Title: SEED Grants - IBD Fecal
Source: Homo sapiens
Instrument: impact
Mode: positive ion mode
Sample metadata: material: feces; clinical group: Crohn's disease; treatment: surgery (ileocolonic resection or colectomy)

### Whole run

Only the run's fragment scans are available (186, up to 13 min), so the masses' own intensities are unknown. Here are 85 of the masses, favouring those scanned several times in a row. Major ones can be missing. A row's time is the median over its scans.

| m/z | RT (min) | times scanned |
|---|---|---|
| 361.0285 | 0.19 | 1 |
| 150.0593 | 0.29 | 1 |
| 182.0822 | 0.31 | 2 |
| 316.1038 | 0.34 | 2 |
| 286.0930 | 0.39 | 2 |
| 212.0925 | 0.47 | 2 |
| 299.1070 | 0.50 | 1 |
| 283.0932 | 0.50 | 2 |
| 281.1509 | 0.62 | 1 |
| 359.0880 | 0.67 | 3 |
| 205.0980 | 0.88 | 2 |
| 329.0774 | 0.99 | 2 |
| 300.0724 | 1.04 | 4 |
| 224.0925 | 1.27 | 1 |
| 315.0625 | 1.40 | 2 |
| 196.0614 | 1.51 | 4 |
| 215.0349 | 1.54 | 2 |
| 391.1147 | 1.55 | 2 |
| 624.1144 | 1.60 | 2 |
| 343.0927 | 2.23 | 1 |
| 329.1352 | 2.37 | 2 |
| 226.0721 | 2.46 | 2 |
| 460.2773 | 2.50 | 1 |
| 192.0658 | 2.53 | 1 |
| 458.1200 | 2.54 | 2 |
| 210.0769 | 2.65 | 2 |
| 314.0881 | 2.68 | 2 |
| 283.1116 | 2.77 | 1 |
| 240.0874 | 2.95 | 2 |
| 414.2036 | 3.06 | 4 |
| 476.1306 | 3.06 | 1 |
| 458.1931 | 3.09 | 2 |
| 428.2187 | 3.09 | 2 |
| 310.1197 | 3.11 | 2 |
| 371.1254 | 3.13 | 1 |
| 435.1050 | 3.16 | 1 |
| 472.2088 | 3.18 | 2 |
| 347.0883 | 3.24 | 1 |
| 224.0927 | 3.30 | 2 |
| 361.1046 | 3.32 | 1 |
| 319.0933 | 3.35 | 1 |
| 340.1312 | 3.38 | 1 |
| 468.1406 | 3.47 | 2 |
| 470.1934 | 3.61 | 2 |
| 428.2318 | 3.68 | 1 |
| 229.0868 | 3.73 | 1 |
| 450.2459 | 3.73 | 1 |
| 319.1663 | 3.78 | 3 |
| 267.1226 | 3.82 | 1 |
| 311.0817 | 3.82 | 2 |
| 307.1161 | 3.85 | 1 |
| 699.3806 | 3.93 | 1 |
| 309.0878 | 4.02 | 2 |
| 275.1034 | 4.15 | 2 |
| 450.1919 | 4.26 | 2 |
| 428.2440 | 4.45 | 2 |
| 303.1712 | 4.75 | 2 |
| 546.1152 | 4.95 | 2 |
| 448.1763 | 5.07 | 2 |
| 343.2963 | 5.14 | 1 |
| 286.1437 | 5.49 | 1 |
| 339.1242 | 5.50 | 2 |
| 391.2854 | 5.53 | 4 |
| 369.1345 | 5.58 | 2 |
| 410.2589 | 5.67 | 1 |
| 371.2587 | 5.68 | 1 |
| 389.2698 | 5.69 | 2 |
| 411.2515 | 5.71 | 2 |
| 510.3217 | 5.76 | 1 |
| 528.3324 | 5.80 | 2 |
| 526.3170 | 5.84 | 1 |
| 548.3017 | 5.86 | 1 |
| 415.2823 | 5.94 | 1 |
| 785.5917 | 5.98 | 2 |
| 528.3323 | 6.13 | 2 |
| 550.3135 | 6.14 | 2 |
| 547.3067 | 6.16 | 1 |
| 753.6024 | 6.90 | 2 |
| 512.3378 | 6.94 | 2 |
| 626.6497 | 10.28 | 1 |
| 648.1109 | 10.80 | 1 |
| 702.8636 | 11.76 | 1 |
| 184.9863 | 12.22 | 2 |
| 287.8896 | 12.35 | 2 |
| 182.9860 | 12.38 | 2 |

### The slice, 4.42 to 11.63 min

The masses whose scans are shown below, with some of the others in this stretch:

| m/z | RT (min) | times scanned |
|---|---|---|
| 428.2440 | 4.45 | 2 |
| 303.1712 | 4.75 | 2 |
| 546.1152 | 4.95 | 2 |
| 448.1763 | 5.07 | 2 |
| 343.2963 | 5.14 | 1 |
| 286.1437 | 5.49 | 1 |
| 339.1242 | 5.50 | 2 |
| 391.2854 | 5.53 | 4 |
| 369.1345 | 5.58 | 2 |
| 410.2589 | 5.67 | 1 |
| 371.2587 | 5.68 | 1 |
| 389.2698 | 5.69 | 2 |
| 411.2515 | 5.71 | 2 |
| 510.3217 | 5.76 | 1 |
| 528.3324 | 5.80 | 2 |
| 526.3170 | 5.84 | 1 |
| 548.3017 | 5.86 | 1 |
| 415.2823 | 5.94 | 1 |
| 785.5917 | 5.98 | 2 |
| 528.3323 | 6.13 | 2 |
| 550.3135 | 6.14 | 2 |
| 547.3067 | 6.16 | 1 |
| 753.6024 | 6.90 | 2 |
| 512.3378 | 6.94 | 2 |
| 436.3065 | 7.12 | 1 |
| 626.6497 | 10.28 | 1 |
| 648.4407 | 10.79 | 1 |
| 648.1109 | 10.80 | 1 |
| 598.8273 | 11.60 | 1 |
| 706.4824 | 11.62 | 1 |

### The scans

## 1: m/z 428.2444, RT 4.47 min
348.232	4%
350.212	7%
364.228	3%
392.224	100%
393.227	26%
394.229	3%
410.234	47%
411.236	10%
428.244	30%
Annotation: Composition C25H34NO5+; not identified further.
Peak formulas, by exact mass: m/z 428.244 C25H34NO5+ (precursor); m/z 410.234 C25H32NO4+ (H2O lost); m/z 392.224 C25H30NO3+ (2 H2O lost); m/z 350.212 C23H28NO2+ (C2H6O3 lost)
Candidates for C25H33NO5 [M+H]+, with the chance of each: Cytochalasin Z11, C=C1C(C)C2C(Cc3ccccc3)NC(=O)C2(O)C(C=CCC(C)C(=O)C(C)O)C1O: 0.18; Cytochalasin Z15E, CC(=O)C(O)C(C)CC=CC1C2OC2(C)C(C)C2C(Cc3ccccc3)NC(=O)C12O: 0.03; none of these: 0.79

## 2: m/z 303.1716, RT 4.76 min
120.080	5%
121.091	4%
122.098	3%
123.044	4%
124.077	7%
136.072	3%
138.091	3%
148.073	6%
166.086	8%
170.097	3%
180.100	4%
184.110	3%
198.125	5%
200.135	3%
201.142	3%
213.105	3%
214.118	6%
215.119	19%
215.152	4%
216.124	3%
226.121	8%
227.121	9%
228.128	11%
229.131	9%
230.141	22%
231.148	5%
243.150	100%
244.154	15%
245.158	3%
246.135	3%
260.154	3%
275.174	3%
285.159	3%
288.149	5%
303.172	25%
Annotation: Tentatively CCC1=C(C)C(=O)NC1=Cc1[nH]c(C)c(CCC(=O)O)c1C or a related isomer (C17H22N2O3, [M+H]+). Likely class: Tetrapyrroles and derivatives. A better scan would help confirm this.
Peak formulas, by exact mass: m/z 303.172 C17H23N2O3+ (precursor); m/z 243.150 C15H19N2O+ (C2H4O2 lost); m/z 228.128 C14H16N2O+•; m/z 215.119 C13H15N2O+ (C4H8O2 lost); m/z 124.077 C7H10NO+
Candidates for C17H22N2O3 [M+H]+, with the chance of each: CCC1=C(C)C(=O)NC1=Cc1[nH]c(C)c(CCC(=O)O)c1C: 0.26; CCC1=C(CC)C(=Cc2[nH]cc(CCC(=O)O)c2C)NC1=O: 0.04; CCC1=C(C)C(=O)NC1=Cc1cc(C)c(CCCC(=O)O)[nH]1: 0.04; none of these: 0.66

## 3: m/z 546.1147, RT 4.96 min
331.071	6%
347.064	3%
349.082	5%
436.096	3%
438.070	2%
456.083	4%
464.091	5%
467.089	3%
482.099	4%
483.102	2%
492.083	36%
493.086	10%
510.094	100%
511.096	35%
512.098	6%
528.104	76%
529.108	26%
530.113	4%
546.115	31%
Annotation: C27H20N3O10+; most likely C27H19N3O10 as [M+H]+. No structure assigned.
Peak formulas, by exact mass: m/z 546.115 C27H20N3O10+ (precursor); m/z 528.104 C27H18N3O9+ (H2O lost); m/z 510.094 C27H16N3O8+ (2 H2O lost); m/z 492.083 C27H14N3O7+ (3 H2O lost); m/z 464.091 C26H14N3O6+; m/z 456.083 C24H14N3O7+ (C3H6O3 lost); m/z 349.082 C19H13N2O5+; m/z 331.071 C19H11N2O4+
Candidates for C27H19N3O10 [M+H]+, with the chance of each: O=C(O)c1cc(N=C2C=C(Nc3ccc(O)c(C(=O)O)c3)C(=Nc3ccc(O)c(C(=O)O)c3)C=C2O)ccc1O: 0.17; none of these: 0.83

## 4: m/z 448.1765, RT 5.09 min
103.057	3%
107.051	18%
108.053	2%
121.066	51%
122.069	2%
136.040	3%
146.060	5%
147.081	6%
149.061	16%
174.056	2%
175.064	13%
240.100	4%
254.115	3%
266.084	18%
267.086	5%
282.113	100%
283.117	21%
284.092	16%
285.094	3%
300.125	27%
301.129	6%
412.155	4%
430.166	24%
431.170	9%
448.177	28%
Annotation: C26H26NO6+; most likely C26H25NO6 as [M+H]+. No structure assigned.
Peak formulas, by exact mass: m/z 448.177 C26H26NO6+ (precursor); m/z 430.166 C26H24NO5+ (H2O lost); m/z 412.155 C26H22NO4+ (2 H2O lost); m/z 300.125 C17H18NO4+; m/z 284.092 C16H14NO4+; m/z 282.113 C17H16NO3+; m/z 266.084 C16H12NO3+; m/z 175.064 C10H9NO2+•; m/z 149.061 C9H9O2+; m/z 147.081 C10H11O+; m/z 146.060 C9H8NO+; m/z 121.066 C8H9O+

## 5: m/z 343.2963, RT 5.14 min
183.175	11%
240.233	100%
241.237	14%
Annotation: Composition C19H39N2O3+; not identified further. Likely class: Carboxylic acids and derivatives.
Peak formulas, by exact mass: m/z 240.233 C15H30NO+; m/z 183.175 C12H23O+

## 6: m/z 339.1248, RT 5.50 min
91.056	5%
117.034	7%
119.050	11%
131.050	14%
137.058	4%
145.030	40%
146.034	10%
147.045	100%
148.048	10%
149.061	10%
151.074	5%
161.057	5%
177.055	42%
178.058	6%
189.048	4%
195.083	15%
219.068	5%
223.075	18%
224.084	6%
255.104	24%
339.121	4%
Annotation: C20H18O5, seen as [M+H]+. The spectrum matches Demethoxycurcumin, COc1cc(C=CC(=O)CC(=O)C=Cc2ccc(O)cc2)ccc1O (MSI level 2).
Peak formulas, by exact mass: m/z 339.121 C20H19O5+ (precursor); m/z 255.104 C16H15O3+ (C4H4O2 lost); m/z 223.075 C15H11O2+; m/z 177.055 C10H9O3+ feruloyl acylium; m/z 149.061 C9H9O2+; m/z 147.045 C9H7O2+ coumaroyl acylium; m/z 145.030 C9H5O2+; m/z 131.050 C9H7O+; m/z 119.050 C8H7O+

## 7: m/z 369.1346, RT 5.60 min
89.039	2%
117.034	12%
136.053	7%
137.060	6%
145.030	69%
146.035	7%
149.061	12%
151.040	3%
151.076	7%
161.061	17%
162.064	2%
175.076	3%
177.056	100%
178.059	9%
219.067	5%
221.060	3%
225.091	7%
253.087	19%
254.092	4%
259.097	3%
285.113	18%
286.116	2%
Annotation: Level 2: curcumin | C21H20O6 | [M+H]+ | COc1cc(C=CC(=O)CC(=O)C=Cc2ccc(O)c(OC)c2)ccc1O The isomer COc1cc(C=CC(=O)C=C(O)C=Cc2ccc(O)c(OC)c2)ccc1O fits about as well.
Peak formulas, by exact mass: m/z 285.113 C17H17O4+ (C4H4O2 lost); m/z 259.097 C15H15O4+; m/z 253.087 C16H13O3+; m/z 225.091 C15H13O2+; m/z 221.060 C15H9O2+; m/z 219.067 C12H11O4+; m/z 177.056 C10H9O3+; m/z 175.076 C11H11O2+; m/z 161.061 C10H9O2+; m/z 151.076 C9H11O2+; m/z 151.040 C8H7O3+; m/z 149.061 C9H9O2+; m/z 145.030 C9H5O2+; m/z 137.060 C8H9O2+; m/z 117.034 C8H5O+; m/z 89.039 C7H5+

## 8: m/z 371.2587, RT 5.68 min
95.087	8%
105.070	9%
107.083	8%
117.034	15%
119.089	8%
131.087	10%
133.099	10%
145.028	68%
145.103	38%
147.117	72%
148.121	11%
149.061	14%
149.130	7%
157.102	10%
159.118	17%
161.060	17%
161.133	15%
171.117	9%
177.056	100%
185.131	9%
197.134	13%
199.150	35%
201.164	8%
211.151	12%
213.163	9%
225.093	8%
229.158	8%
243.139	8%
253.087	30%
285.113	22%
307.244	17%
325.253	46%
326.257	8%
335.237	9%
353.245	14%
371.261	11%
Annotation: Composition C24H35O3+; not identified further. Likely class: Steroids and steroid derivatives.
Peak formulas, by exact mass: m/z 371.261 C24H35O3+ (precursor); m/z 335.237 C24H31O+ (2 H2O lost); m/z 325.253 C23H33O+ (CH2O2 lost); m/z 307.244 C23H31+ (CH2O2 + H2O lost); m/z 243.139 C16H19O2+; m/z 201.164 C15H21+; m/z 199.150 C15H19+; m/z 197.134 C15H17+; m/z 177.056 C10H9O3+; m/z 171.117 C13H15+; m/z 161.133 C12H17+; m/z 161.060 C10H9O2+; m/z 159.118 C12H15+; m/z 157.102 C12H13+; m/z 149.061 C9H9O2+; m/z 147.117 C11H15+; m/z 145.028 C9H5O2+; m/z 131.087 C10H11+; m/z 117.034 C8H5O+; m/z 105.070 C8H9+; m/z 95.087 C7H11+

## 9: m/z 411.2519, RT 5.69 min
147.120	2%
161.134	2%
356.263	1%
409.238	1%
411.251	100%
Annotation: Tentative composition C24H36NaO4+.

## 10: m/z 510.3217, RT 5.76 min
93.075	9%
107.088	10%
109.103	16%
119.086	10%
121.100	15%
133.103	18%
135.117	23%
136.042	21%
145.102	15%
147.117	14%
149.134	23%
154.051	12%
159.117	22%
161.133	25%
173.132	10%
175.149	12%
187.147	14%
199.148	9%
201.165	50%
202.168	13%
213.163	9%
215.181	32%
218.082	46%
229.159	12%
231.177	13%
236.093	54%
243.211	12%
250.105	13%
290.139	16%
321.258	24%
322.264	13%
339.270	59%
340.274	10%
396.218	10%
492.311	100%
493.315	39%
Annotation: Tentative composition C31H44NO5+.
Peak formulas, by exact mass: m/z 492.311 C31H42NO4+ (H2O lost); m/z 396.218 C24H30NO4+; m/z 339.270 C24H35O+; m/z 321.258 C24H33+; m/z 290.139 C16H20NO4+; m/z 243.211 C18H27+; m/z 236.093 C12H14NO4+; m/z 229.159 C16H21O+; m/z 218.082 C12H12NO3+; m/z 215.181 C16H23+; m/z 201.165 C15H21+; m/z 199.148 C15H19+; m/z 175.149 C13H19+; m/z 161.133 C12H17+; m/z 159.117 C12H15+; m/z 154.051 C7H8NO3+; m/z 149.134 C11H17+; m/z 147.117 C11H15+; m/z 145.102 C11H13+; m/z 135.117 C10H15+; m/z 133.103 C10H13+; m/z 119.086 C9H11+; m/z 109.103 C8H13+
Candidates for C31H45NO6 [M+H-H2O]+, with the chance of each: CC(CCC(=O)Nc1ccc(O)c(C(=O)O)c1)C1CCC2C3CCC4CC(O)CCC4(C)C3CC(O)C12C (in silico): 0.20; none of these: 0.80

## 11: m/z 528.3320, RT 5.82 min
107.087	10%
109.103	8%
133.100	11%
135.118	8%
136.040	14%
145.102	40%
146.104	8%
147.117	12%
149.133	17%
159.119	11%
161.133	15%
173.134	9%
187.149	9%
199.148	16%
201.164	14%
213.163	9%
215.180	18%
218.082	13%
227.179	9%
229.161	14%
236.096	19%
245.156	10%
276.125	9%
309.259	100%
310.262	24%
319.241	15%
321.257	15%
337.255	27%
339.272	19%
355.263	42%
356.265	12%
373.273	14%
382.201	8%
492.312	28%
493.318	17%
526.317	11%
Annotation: C31H46NO6+; most likely C31H45NO6 as [M+H]+. No structure assigned. Likely class: Steroids and steroid derivatives.
Peak formulas, by exact mass: m/z 493.318 C31H43NO4+•; m/z 492.312 C31H42NO4+ (2 H2O lost); m/z 382.201 C23H28NO4+; m/z 373.273 C24H37O3+; m/z 355.263 C24H35O2+; m/z 339.272 C24H35O+; m/z 337.255 C24H33O+; m/z 321.257 C24H33+; m/z 309.259 C23H33+; m/z 276.125 C15H18NO4+; m/z 245.156 C16H21O2+; m/z 218.082 C12H12NO3+; m/z 215.180 C16H23+; m/z 213.163 C16H21+; m/z 201.164 C15H21+; m/z 199.148 C15H19+; m/z 187.149 C14H19+; m/z 173.134 C13H17+; m/z 161.133 C12H17+; m/z 149.133 C11H17+; m/z 147.117 C11H15+; m/z 145.102 C11H13+; m/z 136.040 C7H6NO2+; m/z 135.118 C10H15+; m/z 109.103 C8H13+; m/z 107.087 C8H11+
Candidates for C31H45NO6 [M+H]+, with the chance of each: CC(CCC(=O)Nc1ccc(O)c(C(=O)O)c1)C1CCC2C3CCC4CC(O)CCC4(C)C3CC(O)C12C (in silico): 0.15; CC(CCC(=O)Nc1ccc(O)c(C(=O)O)c1)C1CCC2C3C(O)CC4CC(O)CCC4(C)C3CCC12C: 0.06; none of these: 0.79

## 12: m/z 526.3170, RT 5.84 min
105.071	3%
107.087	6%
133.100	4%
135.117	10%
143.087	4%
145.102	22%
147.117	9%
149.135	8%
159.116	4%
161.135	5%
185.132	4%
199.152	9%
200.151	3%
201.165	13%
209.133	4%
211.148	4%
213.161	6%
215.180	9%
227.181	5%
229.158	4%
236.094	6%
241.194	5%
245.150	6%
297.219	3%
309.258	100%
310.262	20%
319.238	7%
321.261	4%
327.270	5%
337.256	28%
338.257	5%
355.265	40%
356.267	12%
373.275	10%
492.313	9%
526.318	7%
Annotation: Low-mass fragments fit 147.117 C11H15+, 145.102 C11H13+, 135.117 C10H15+, 107.087 C8H11+.

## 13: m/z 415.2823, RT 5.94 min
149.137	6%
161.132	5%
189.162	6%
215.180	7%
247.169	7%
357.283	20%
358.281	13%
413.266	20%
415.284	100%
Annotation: Composition C24H40NaO4+; not identified further.

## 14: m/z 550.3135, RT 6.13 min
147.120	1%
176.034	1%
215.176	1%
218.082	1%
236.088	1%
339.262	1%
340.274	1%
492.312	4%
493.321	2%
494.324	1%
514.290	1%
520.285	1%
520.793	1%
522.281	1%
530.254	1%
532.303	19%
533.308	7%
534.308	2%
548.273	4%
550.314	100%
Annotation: C31H45NNaO6+; most likely C31H45NO6 as [M+Na]+. No structure assigned. Likely class: Steroids and steroid derivatives. A better scan would help confirm this.
Peak formulas, by exact mass: m/z 550.314 C31H45NNaO6+ (precursor); m/z 532.303 C31H43NNaO5+ (H2O lost); m/z 176.034 C9H6NO3+
Candidates for C31H45NO6 [M+Na]+, with the chance of each: CC(CCC(=O)Nc1ccc(O)c(C(=O)O)c1)C1CCC2C3C(O)CC4CC(O)CCC4(C)C3CCC12C: 0.10; CC(CCC(=O)Nc1ccc(O)c(C(=O)O)c1)C1CCC2C3CCC4CC(O)CCC4(C)C3CC(O)C12C (in silico): 0.10; CC(CCC(=O)c1ccc(O)c(C(=O)O)c1N)C1CCC2C3C(O)CC4CC(O)CCC4(C)C3CCC12C: 0.03; none of these: 0.77

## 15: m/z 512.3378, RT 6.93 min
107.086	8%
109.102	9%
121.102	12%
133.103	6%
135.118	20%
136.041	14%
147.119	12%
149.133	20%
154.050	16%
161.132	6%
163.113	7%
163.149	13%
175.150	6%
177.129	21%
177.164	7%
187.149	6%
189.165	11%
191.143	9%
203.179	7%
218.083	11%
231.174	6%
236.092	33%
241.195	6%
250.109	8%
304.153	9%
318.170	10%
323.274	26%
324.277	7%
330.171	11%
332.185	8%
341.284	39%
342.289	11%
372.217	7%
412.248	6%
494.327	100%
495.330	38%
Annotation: C31H46NO5+; most likely C31H45NO5 as [M+H]+. No structure assigned.
Peak formulas, by exact mass: m/z 494.327 C31H44NO4+ (H2O lost); m/z 412.248 C25H34NO4+; m/z 372.217 C22H30NO4+; m/z 341.284 C24H37O+; m/z 332.185 C19H26NO4+; m/z 330.171 C19H24NO4+; m/z 323.274 C24H35+; m/z 318.170 C18H24NO4+; m/z 250.109 C13H16NO4+; m/z 241.195 C18H25+; m/z 236.092 C12H14NO4+; m/z 231.174 C16H23O+; m/z 218.083 C12H12NO3+; m/z 191.143 C13H19O+; m/z 189.165 C14H21+; m/z 187.149 C14H19+; m/z 177.164 C13H21+; m/z 177.129 C12H17O+; m/z 175.150 C13H19+; m/z 163.149 C12H19+; m/z 163.113 C11H15O+; m/z 154.050 C7H8NO3+; m/z 149.133 C11H17+; m/z 147.119 C11H15+; m/z 136.041 C7H6NO2+; m/z 135.118 C10H15+; m/z 133.103 C10H13+; m/z 121.102 C9H13+; m/z 109.102 C8H13+; m/z 107.086 C8H11+
Candidates for C31H45NO5 [M+H]+, with the chance of each: CC(CCC(=O)Nc1ccc(O)c(C(=O)O)c1)C1CCC2C3CCC4CC(O)CCC4(C)C3CCC12C (in silico): 0.20; CC(CCC(=O)Nc1ccc(O)c(C(=O)O)c1)C1CCC2C3C(O)CC4CCCCC4(C)C3CCC12C: 0.05; none of these: 0.75

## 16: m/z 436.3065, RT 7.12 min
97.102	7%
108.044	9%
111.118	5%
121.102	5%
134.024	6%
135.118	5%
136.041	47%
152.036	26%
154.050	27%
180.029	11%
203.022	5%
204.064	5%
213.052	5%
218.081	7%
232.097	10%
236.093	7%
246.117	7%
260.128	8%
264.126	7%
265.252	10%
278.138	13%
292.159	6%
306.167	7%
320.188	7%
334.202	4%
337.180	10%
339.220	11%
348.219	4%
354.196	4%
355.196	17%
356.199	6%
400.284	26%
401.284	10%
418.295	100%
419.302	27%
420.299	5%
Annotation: Composition C25H42NO5+; not identified further. Likely class: Benzene and substituted derivatives.
Peak formulas, by exact mass: m/z 419.302 C25H41NO4+•; m/z 418.295 C25H40NO4+ (H2O lost); m/z 400.284 C25H38NO3+ (2 H2O lost); m/z 348.219 C20H30NO4+ (C5H12O lost); m/z 334.202 C19H28NO4+; m/z 320.188 C18H26NO4+; m/z 278.138 C15H20NO4+; m/z 264.126 C14H18NO4+; m/z 236.093 C12H14NO4+; m/z 232.097 C13H14NO3+; m/z 218.081 C12H12NO3+; m/z 180.029 C8H6NO4+; m/z 154.050 C7H8NO3+; m/z 152.036 C7H6NO3+; m/z 136.041 C7H6NO2+; m/z 135.118 C10H15+; m/z 134.024 C7H4NO2+; m/z 121.102 C9H13+; m/z 111.118 C8H15+; m/z 108.044 C6H6NO+; m/z 97.102 C7H13+

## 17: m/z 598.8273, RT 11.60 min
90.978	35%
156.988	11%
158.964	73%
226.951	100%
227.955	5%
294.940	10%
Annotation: Reads as inorganic or metal-containing ion.

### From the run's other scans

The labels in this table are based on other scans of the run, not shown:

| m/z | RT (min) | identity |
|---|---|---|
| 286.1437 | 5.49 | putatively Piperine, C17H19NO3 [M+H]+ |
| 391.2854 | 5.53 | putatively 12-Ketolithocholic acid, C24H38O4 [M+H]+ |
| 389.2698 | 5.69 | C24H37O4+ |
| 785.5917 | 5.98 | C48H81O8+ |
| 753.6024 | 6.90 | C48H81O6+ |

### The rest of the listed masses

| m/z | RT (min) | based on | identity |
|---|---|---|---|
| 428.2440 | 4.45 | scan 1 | C25H34NO5+ |
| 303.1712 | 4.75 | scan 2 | tentatively CCC1=C(C)C(=O)NC1=Cc1[nH]c(C)c(CCC(=O)O)c1C or an isomer, C17H22N2O3 [M+H]+ |
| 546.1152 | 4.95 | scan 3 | probably C27H19N3O10 [M+H]+ |
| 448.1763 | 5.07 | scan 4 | probably C26H25NO6 [M+H]+ |
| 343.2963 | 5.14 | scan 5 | C19H39N2O3+ |
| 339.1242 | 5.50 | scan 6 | putatively Demethoxycurcumin, C20H18O5 [M+H]+ |
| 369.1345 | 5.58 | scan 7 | putatively curcumin or an isomer, C21H20O6 [M+H]+ |
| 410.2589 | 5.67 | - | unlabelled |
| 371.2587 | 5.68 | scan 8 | C24H35O3+ |
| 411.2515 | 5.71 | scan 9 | tentatively C24H36NaO4+ |
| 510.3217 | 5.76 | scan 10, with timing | probably [M+H-H2O]+ of the molecule that gives 528.3324 (C31H45NO6) |
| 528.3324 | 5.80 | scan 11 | probably C31H45NO6 [M+H]+ |
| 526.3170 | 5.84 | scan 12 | unlabelled |
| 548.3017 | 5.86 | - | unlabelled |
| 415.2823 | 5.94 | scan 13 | probably C24H40NaO4+ |
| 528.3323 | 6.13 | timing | probably [M+H]+ of the molecule that gives 550.3135 (C31H45NO6) |
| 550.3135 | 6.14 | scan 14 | probably C31H45NO6 [M+Na]+ |
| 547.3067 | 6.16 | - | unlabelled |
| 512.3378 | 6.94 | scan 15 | probably C31H45NO5 [M+H]+ |
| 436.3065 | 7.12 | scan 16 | C25H42NO5+ |
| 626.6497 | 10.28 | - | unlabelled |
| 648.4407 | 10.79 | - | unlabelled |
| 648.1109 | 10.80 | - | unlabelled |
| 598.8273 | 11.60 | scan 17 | probably an inorganic or metal-containing ion |
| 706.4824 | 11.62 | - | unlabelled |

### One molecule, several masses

- At 5.80 min, 2 masses probably come from one molecule, C31H45NO6: 528.3324 [M+H]+ and 510.3217 [M+H-H2O]+.
- At 6.14 min, 2 masses probably come from one molecule, C31H45NO6: 550.3135 [M+Na]+ and 528.3323 [M+H]+.